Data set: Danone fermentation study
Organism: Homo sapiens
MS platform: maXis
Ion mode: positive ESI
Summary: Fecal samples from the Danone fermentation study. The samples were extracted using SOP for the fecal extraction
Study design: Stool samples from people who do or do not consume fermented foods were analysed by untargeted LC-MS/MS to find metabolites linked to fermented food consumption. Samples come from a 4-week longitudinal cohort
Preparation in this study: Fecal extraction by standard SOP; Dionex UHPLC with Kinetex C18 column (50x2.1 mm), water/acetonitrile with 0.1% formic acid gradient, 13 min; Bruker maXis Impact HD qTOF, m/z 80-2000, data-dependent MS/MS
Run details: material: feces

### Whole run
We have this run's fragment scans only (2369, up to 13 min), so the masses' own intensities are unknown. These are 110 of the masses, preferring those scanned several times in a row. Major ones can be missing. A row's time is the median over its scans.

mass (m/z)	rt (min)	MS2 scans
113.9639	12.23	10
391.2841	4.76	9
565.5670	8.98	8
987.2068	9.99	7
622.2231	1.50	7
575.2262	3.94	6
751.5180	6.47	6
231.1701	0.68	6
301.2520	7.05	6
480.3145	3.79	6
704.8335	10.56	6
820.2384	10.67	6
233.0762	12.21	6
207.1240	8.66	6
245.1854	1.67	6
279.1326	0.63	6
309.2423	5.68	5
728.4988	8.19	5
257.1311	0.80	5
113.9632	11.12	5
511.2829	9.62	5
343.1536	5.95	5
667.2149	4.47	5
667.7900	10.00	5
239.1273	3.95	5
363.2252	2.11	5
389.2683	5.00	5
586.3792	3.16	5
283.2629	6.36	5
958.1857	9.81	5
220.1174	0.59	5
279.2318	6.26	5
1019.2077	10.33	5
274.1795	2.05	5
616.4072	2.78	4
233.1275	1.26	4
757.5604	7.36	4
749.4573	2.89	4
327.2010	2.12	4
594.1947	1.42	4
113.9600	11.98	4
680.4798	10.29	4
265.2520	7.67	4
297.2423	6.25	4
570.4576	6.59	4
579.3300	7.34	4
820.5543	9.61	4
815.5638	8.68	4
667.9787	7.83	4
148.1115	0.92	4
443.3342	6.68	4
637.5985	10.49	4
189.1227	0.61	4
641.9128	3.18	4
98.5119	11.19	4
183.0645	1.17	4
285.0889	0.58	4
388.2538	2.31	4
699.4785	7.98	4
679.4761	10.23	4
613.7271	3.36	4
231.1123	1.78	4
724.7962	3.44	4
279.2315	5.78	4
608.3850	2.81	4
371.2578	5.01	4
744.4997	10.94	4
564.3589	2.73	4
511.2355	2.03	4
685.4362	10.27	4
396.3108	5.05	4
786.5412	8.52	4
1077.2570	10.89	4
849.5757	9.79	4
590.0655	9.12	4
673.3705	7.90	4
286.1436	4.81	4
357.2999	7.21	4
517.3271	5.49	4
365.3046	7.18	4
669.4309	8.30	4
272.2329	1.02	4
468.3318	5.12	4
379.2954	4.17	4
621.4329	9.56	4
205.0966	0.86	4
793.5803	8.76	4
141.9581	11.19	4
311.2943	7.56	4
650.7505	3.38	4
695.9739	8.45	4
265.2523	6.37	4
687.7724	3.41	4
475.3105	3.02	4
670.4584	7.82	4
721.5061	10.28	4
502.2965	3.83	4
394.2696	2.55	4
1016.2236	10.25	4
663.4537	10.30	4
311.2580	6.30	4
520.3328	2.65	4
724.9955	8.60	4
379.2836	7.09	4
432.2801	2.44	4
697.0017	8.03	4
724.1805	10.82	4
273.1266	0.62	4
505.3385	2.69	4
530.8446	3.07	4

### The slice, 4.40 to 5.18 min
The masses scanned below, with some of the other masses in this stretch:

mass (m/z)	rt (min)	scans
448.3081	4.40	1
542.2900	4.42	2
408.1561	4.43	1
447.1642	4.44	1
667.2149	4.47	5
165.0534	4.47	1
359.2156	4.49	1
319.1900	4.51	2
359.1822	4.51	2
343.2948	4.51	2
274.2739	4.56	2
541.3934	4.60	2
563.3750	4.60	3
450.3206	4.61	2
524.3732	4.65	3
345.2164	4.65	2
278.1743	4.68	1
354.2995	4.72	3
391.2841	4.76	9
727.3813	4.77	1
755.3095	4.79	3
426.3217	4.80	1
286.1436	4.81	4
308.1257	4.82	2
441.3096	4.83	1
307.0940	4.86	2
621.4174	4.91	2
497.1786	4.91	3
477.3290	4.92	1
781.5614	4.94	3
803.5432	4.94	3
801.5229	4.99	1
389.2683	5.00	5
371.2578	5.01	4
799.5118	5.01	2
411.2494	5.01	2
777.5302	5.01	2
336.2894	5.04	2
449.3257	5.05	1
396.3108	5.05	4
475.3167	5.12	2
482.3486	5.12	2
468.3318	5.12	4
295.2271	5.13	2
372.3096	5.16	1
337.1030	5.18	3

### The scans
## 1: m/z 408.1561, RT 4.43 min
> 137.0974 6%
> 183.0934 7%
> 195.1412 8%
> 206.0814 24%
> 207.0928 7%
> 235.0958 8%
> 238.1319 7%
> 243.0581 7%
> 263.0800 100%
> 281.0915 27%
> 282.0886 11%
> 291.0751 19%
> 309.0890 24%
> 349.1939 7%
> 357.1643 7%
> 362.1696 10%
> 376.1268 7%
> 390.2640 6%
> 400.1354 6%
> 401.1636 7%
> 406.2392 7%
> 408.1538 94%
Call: Best ion formula, uncertain: C22H22N3O5+. A better scan would help confirm this.
Peaks:
206.0814 = C11H12NO3+
235.0958 = C13H15O4+
238.1319 = C15H16N3+
263.0800 = C16H11N2O2+
281.0915 = C16H13N2O3+
282.0886 = C17H14O4+•
291.0751 = C17H11N2O3+
309.0890 = C20H11N3O+•
376.1268 = C21H18N3O4+ (CH4O lost)
408.1538 = C22H22N3O5+ (precursor)

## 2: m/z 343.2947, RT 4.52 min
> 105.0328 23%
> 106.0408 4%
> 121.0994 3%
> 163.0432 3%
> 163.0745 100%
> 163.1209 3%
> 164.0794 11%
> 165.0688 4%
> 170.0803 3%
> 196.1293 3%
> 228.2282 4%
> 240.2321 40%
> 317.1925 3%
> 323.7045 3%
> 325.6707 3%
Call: Composition C19H39N2O3+; not identified further.
Peaks:
105.0328 = C7H5O+
163.0745 = C10H11O2+
240.2321 = C15H30NO+

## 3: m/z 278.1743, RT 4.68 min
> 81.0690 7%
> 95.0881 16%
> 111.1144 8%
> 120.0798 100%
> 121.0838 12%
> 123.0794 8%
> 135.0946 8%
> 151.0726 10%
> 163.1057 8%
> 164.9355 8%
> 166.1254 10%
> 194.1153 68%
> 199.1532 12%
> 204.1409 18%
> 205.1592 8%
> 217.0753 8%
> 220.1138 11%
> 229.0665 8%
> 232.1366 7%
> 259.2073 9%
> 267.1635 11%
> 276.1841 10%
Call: Ion C16H24NO3+, likely [M+H]+ of C16H23NO3; structure open. Much of the strong signal is not assigned to this ion.

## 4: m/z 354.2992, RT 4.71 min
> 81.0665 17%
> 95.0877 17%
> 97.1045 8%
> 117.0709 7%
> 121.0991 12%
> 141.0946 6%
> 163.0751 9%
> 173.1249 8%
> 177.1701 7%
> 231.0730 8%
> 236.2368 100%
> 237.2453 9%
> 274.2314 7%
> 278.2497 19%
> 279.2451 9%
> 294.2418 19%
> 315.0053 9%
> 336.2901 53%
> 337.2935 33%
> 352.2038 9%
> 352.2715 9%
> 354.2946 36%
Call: Composition C21H40NO3+; not identified further.
Peaks:
163.0751 = C10H11O2+
236.2368 = C16H30N+
294.2418 = C18H32NO2+ (C3H8O lost)
336.2901 = C21H38NO2+ (H2O lost)

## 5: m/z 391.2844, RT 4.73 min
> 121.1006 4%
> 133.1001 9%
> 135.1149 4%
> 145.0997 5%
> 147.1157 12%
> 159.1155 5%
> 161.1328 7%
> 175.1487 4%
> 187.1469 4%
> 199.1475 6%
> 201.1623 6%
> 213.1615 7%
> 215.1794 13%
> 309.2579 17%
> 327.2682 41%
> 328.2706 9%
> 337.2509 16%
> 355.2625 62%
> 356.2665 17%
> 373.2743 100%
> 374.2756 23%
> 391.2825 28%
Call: C24H38O4, [M+H]+: 12-Ketolithocholic acid or an isomer (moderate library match). CC(CCC(=O)O)C1CCC2C3CCC4CC(O)CCC4(C)C3CC(=O)C12C. Class: Lipids and lipid-like molecules > Steroids and steroid derivatives.
Peaks:
121.1006 = C9H13+
133.1001 = C10H13+
145.0997 = C11H13+
147.1157 = C11H15+
159.1155 = C12H15+
161.1328 = C12H17+
187.1469 = C14H19+
199.1475 = C15H19+
201.1623 = C15H21+
215.1794 = C16H23+
309.2579 = C23H33+
327.2682 = C23H35O+ (CH2O2 + H2O lost)
337.2509 = C24H33O+ (3 H2O lost)
355.2625 = C24H35O2+ (2 H2O lost)
373.2743 = C24H37O3+ (H2O lost)
391.2825 = C24H39O4+ (precursor)

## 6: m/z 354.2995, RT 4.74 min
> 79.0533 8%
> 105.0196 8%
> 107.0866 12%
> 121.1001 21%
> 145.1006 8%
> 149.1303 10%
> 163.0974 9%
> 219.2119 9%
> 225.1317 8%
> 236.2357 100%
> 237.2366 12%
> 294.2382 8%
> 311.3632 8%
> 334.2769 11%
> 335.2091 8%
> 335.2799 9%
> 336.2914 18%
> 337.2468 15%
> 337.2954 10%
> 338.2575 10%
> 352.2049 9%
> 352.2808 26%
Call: Composition C21H40NO3+; not identified further.
Peaks:
79.0533 = C6H7+
121.1001 = C9H13+
145.1006 = C11H13+
236.2357 = C16H30N+

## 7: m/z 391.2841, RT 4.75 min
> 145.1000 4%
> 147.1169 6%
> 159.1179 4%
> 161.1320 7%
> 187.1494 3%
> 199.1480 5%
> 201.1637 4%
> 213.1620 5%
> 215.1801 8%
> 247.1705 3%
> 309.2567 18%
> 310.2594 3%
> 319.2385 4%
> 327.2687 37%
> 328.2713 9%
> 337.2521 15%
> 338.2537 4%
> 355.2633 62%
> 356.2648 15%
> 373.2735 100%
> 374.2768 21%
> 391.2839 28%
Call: C24H38O4, [M+H]+: 12-Ketolithocholic acid or an isomer (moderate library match). OC1CCC2(C)C(CCC3C2CC(=O)C2(C)C(C(C)CCC(=O)O)CCC32)C1. Belongs to Steroids and steroid derivatives.
Peaks:
145.1000 = C11H13+
147.1169 = C11H15+
161.1320 = C12H17+
199.1480 = C15H19+
201.1637 = C15H21+
213.1620 = C16H21+
309.2567 = C23H33+
327.2687 = C23H35O+ (CH2O2 + H2O lost)
337.2521 = C24H33O+ (3 H2O lost)
355.2633 = C24H35O2+ (2 H2O lost)
373.2735 = C24H37O3+ (H2O lost)
391.2839 = C24H39O4+ (precursor)

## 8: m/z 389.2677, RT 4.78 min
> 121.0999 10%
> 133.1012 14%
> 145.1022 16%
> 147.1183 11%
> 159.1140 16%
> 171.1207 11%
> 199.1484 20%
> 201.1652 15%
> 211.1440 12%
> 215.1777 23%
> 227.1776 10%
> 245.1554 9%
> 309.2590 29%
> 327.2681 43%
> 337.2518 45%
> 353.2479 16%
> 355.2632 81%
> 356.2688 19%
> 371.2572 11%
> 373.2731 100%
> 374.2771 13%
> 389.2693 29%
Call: Level 3: related to the [M+H]+ ion of methyl (3alpha)-3-hydroxy-12-oxocholan-24-oate, COC(=O)CCC(C)C1CCC2C3CCC4CC(O)CCC4(C)C3CC(=O)C12C, with -CH4 (-16.0313 Da). Formula C24H36O4, [M+H]+. The scaffold is a hypothesis.
Peaks:
121.0999 = C9H13+
133.1012 = C10H13+
199.1484 = C15H19+
215.1777 = C16H23+
227.1776 = C17H23+
327.2681 = C23H35O+ (CH2O3 lost)
353.2479 = C24H33O2+ (2 H2O lost)
371.2572 = C24H35O3+ (H2O lost)
389.2693 = C24H37O4+ (precursor)

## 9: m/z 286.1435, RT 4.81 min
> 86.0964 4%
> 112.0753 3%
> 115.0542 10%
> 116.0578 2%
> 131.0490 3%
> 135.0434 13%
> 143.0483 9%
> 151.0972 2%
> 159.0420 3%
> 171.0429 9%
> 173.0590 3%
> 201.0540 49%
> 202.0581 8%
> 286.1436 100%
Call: C17H19NO3, seen as [M+H]+. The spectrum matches Piperine, O=C(C=CC=Cc1ccc2c(c1)OCO2)N1CCCCC1 (MSI level 2). (Alkaloids and derivatives).
Peaks:
86.0964 = C5H12N+
112.0753 = C6H10NO+
115.0542 = C9H7+
135.0434 = C8H7O2+
143.0483 = C10H7O+
171.0429 = C11H7O2+
173.0590 = C11H9O2+
201.0540 = C12H9O3+ (C5H11N lost)
286.1436 = C17H20NO3+ (precursor)

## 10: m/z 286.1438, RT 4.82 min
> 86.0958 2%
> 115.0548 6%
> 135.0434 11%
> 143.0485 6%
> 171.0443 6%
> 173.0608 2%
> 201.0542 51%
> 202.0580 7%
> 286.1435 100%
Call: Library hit: Piperine; C17H19NO3; [M+H]+; O=C(C=CC=Cc1ccc2c(c1)OCO2)N1CCCCC1. Compound class: Alkaloids and derivatives.
Peaks:
86.0958 = C5H12N+
115.0548 = C9H7+
135.0434 = C8H7O2+
143.0485 = C10H7O+
171.0443 = C11H7O2+
201.0542 = C12H9O3+ (C5H11N lost)
286.1435 = C17H20NO3+ (precursor)

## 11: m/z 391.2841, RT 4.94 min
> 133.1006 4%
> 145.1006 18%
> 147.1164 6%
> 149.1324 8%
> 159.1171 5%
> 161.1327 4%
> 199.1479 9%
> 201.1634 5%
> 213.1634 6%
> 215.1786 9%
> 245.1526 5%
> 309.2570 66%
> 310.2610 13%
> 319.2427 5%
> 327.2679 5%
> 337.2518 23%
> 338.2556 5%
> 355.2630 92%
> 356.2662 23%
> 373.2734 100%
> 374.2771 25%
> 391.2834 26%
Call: [M+H]+ of 12-Ketolithocholic acid (C24H38O4); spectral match. CC(CCC(=O)O)C1CCC2C3CCC4CC(O)CCC4(C)C3CC(=O)C12C. Compound class: Lipids and lipid-like molecules / Steroids and steroid derivatives.
Peaks:
145.1006 = C11H13+
149.1324 = C11H17+
161.1327 = C12H17+
199.1479 = C15H19+
201.1634 = C15H21+
213.1634 = C16H21+
215.1786 = C16H23+
245.1526 = C16H21O2+
309.2570 = C23H33+
327.2679 = C23H35O+ (CH2O2 + H2O lost)
337.2518 = C24H33O+ (3 H2O lost)
355.2630 = C24H35O2+ (2 H2O lost)
373.2734 = C24H37O3+ (H2O lost)
391.2834 = C24H39O4+ (precursor)

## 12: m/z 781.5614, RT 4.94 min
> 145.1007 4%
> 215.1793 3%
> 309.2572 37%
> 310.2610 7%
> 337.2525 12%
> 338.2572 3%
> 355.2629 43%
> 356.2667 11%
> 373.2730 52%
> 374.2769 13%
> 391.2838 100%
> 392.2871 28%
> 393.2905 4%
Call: Composition C48H77O8+; not identified further. Class: Steroids and steroid derivatives.
Peaks:
145.1007 = C11H13+
309.2572 = C23H33+
337.2525 = C24H33O+
355.2629 = C24H35O2+
373.2730 = C24H37O3+
391.2838 = C24H39O4+

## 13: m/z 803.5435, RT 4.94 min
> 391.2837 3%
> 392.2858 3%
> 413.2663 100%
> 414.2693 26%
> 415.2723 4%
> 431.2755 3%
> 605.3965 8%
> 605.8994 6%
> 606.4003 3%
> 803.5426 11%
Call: Composition C48H76NaO8+; not identified further. Class: Steroids and steroid derivatives.

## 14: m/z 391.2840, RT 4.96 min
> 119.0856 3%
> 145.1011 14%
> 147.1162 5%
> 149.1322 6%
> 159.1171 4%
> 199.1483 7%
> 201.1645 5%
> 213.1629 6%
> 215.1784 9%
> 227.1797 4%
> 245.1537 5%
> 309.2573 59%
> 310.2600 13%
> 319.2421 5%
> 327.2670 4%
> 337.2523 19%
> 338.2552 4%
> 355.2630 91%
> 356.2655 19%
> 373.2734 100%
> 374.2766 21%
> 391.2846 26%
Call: 12-Ketolithocholic acid, C24H38O4, [M+H]+, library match (level 2). SMILES CC(CCC(=O)O)C1CCC2C3CCC4CC(O)CCC4(C)C3CC(=O)C12C. Compound class: Lipids and lipid-like molecules > Steroids and steroid derivatives.
Peaks:
145.1011 = C11H13+
149.1322 = C11H17+
199.1483 = C15H19+
213.1629 = C16H21+
215.1784 = C16H23+
227.1797 = C17H23+
245.1537 = C16H21O2+
309.2573 = C23H33+
319.2421 = C24H31+
327.2670 = C23H35O+ (CH2O2 + H2O lost)
337.2523 = C24H33O+ (3 H2O lost)
355.2630 = C24H35O2+ (2 H2O lost)
373.2734 = C24H37O3+ (H2O lost)
391.2846 = C24H39O4+ (precursor)

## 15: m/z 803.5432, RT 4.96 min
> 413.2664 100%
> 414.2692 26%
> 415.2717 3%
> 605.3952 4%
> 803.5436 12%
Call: Composition C48H76NaO8+; not identified further. Class: Steroids and steroid derivatives.

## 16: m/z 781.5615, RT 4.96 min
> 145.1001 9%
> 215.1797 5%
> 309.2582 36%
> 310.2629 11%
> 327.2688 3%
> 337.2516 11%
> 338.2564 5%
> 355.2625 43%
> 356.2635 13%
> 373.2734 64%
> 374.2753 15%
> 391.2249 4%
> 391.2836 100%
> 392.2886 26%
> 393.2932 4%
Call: Composition C48H77O8+; not identified further. Class: Steroids and steroid derivatives.
Peaks:
145.1001 = C11H13+
215.1797 = C16H23+
309.2582 = C23H33+
337.2516 = C24H33O+
355.2625 = C24H35O2+
373.2734 = C24H37O3+
391.2836 = C24H39O4+

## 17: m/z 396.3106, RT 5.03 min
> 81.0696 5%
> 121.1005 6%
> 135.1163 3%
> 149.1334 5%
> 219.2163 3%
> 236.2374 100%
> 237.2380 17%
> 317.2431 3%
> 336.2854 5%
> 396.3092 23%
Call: Composition C23H42NO4+; not identified further. A better scan would help confirm this.
Peaks:
81.0696 = C6H9+
121.1005 = C9H13+
236.2374 = C16H30N+
396.3092 = C23H42NO4+ (precursor)

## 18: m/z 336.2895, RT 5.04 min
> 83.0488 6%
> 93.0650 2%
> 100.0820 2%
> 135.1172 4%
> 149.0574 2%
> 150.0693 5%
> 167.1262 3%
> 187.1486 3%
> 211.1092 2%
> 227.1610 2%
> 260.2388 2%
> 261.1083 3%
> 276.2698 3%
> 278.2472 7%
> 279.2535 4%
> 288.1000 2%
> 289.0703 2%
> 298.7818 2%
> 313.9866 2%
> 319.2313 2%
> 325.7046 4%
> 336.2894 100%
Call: Best ion formula, uncertain: C21H38NO2+.

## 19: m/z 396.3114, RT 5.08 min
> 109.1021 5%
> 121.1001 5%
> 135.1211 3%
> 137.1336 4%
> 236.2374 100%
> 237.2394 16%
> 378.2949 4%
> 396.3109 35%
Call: Composition C23H42NO4+; not identified further. A better scan would help confirm this.
Peaks:
121.1001 = C9H13+
236.2374 = C16H30N+
396.3109 = C23H42NO4+ (precursor)

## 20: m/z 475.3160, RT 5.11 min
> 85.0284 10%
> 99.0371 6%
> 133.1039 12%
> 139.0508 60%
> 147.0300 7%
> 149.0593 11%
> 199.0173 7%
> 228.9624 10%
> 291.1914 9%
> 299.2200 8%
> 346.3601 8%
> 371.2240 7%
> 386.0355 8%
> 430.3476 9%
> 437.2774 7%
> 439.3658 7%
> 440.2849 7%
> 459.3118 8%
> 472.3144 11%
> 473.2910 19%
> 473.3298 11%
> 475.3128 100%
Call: Fragments with one fitting formula: 85.0284 C4H5O2+.

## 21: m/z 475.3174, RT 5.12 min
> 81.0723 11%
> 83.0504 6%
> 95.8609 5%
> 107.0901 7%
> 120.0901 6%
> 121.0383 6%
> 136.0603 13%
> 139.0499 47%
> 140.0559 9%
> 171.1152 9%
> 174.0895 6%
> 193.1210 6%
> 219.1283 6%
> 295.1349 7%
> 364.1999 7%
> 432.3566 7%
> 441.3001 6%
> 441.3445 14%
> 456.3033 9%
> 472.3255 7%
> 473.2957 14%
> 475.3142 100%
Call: Fragments with one fitting formula: 139.0499 C6H7N2O2+.

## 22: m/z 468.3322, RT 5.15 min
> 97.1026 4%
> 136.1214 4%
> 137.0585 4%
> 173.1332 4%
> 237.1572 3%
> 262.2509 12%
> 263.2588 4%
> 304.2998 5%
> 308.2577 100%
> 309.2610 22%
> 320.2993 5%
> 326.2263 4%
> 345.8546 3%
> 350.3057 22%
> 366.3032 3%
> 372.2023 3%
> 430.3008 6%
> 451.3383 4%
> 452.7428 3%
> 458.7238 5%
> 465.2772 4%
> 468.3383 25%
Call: Not annotated.

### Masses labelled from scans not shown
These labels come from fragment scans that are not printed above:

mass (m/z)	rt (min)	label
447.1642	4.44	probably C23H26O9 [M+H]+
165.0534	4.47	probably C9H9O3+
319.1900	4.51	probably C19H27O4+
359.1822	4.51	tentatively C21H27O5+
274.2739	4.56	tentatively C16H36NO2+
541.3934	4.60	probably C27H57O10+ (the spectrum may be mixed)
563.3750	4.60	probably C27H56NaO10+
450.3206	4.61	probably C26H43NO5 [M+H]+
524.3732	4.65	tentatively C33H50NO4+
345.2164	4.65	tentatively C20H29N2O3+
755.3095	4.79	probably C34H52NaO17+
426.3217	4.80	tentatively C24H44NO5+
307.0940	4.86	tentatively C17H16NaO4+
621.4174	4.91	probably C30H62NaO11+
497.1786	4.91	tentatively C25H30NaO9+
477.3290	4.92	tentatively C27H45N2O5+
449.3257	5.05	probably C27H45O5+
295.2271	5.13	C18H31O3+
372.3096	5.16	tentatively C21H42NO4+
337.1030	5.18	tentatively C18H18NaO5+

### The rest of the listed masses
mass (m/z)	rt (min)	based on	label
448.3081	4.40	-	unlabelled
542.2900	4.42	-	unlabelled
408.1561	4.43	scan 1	tentatively C22H22N3O5+
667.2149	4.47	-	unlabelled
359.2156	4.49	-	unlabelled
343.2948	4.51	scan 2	C19H39N2O3+
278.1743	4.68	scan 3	probably C16H23NO3 [M+H]+ (the spectrum may be mixed)
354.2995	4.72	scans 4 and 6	C21H40NO3+
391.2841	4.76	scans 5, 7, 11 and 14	putatively 12-Ketolithocholic acid, C24H38O4 [M+H]+
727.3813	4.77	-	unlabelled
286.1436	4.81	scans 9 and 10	putatively Piperine, C17H19NO3 [M+H]+
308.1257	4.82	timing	probably [M+Na]+ of the molecule that gives 286.1436 (putatively Piperine)
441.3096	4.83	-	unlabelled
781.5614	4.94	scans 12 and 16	C48H77O8+
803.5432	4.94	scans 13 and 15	C48H76NaO8+
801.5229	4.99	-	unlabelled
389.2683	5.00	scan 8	probably C24H36O4 [M+H]+
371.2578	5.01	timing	probably [M+H-H2O]+ of the molecule that gives 389.2683 (C24H36O4)
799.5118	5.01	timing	probably [2M+Na]+ of the molecule that gives 389.2683 (C24H36O4)
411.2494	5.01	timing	probably [M+Na]+ of the molecule that gives 389.2683 (C24H36O4)
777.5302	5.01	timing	probably [2M+H]+ of the molecule that gives 389.2683 (C24H36O4)
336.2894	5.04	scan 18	tentatively C21H38NO2+
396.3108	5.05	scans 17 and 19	probably C23H42NO4+
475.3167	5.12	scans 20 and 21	unlabelled
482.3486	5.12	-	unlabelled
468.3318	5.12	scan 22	unlabelled

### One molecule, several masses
- At 4.81 min, 2 masses probably come from one molecule, putatively Piperine (C17H19NO3): 286.1436 [M+H]+ and 308.1257 [M+Na]+.
- At 5.00 min, 5 masses probably come from one molecule, C24H36O4: 389.2683 [M+H]+, 411.2494 [M+Na]+, 371.2578 [M+H-H2O]+, 777.5302 [2M+H]+ and 799.5118 [2M+Na]+.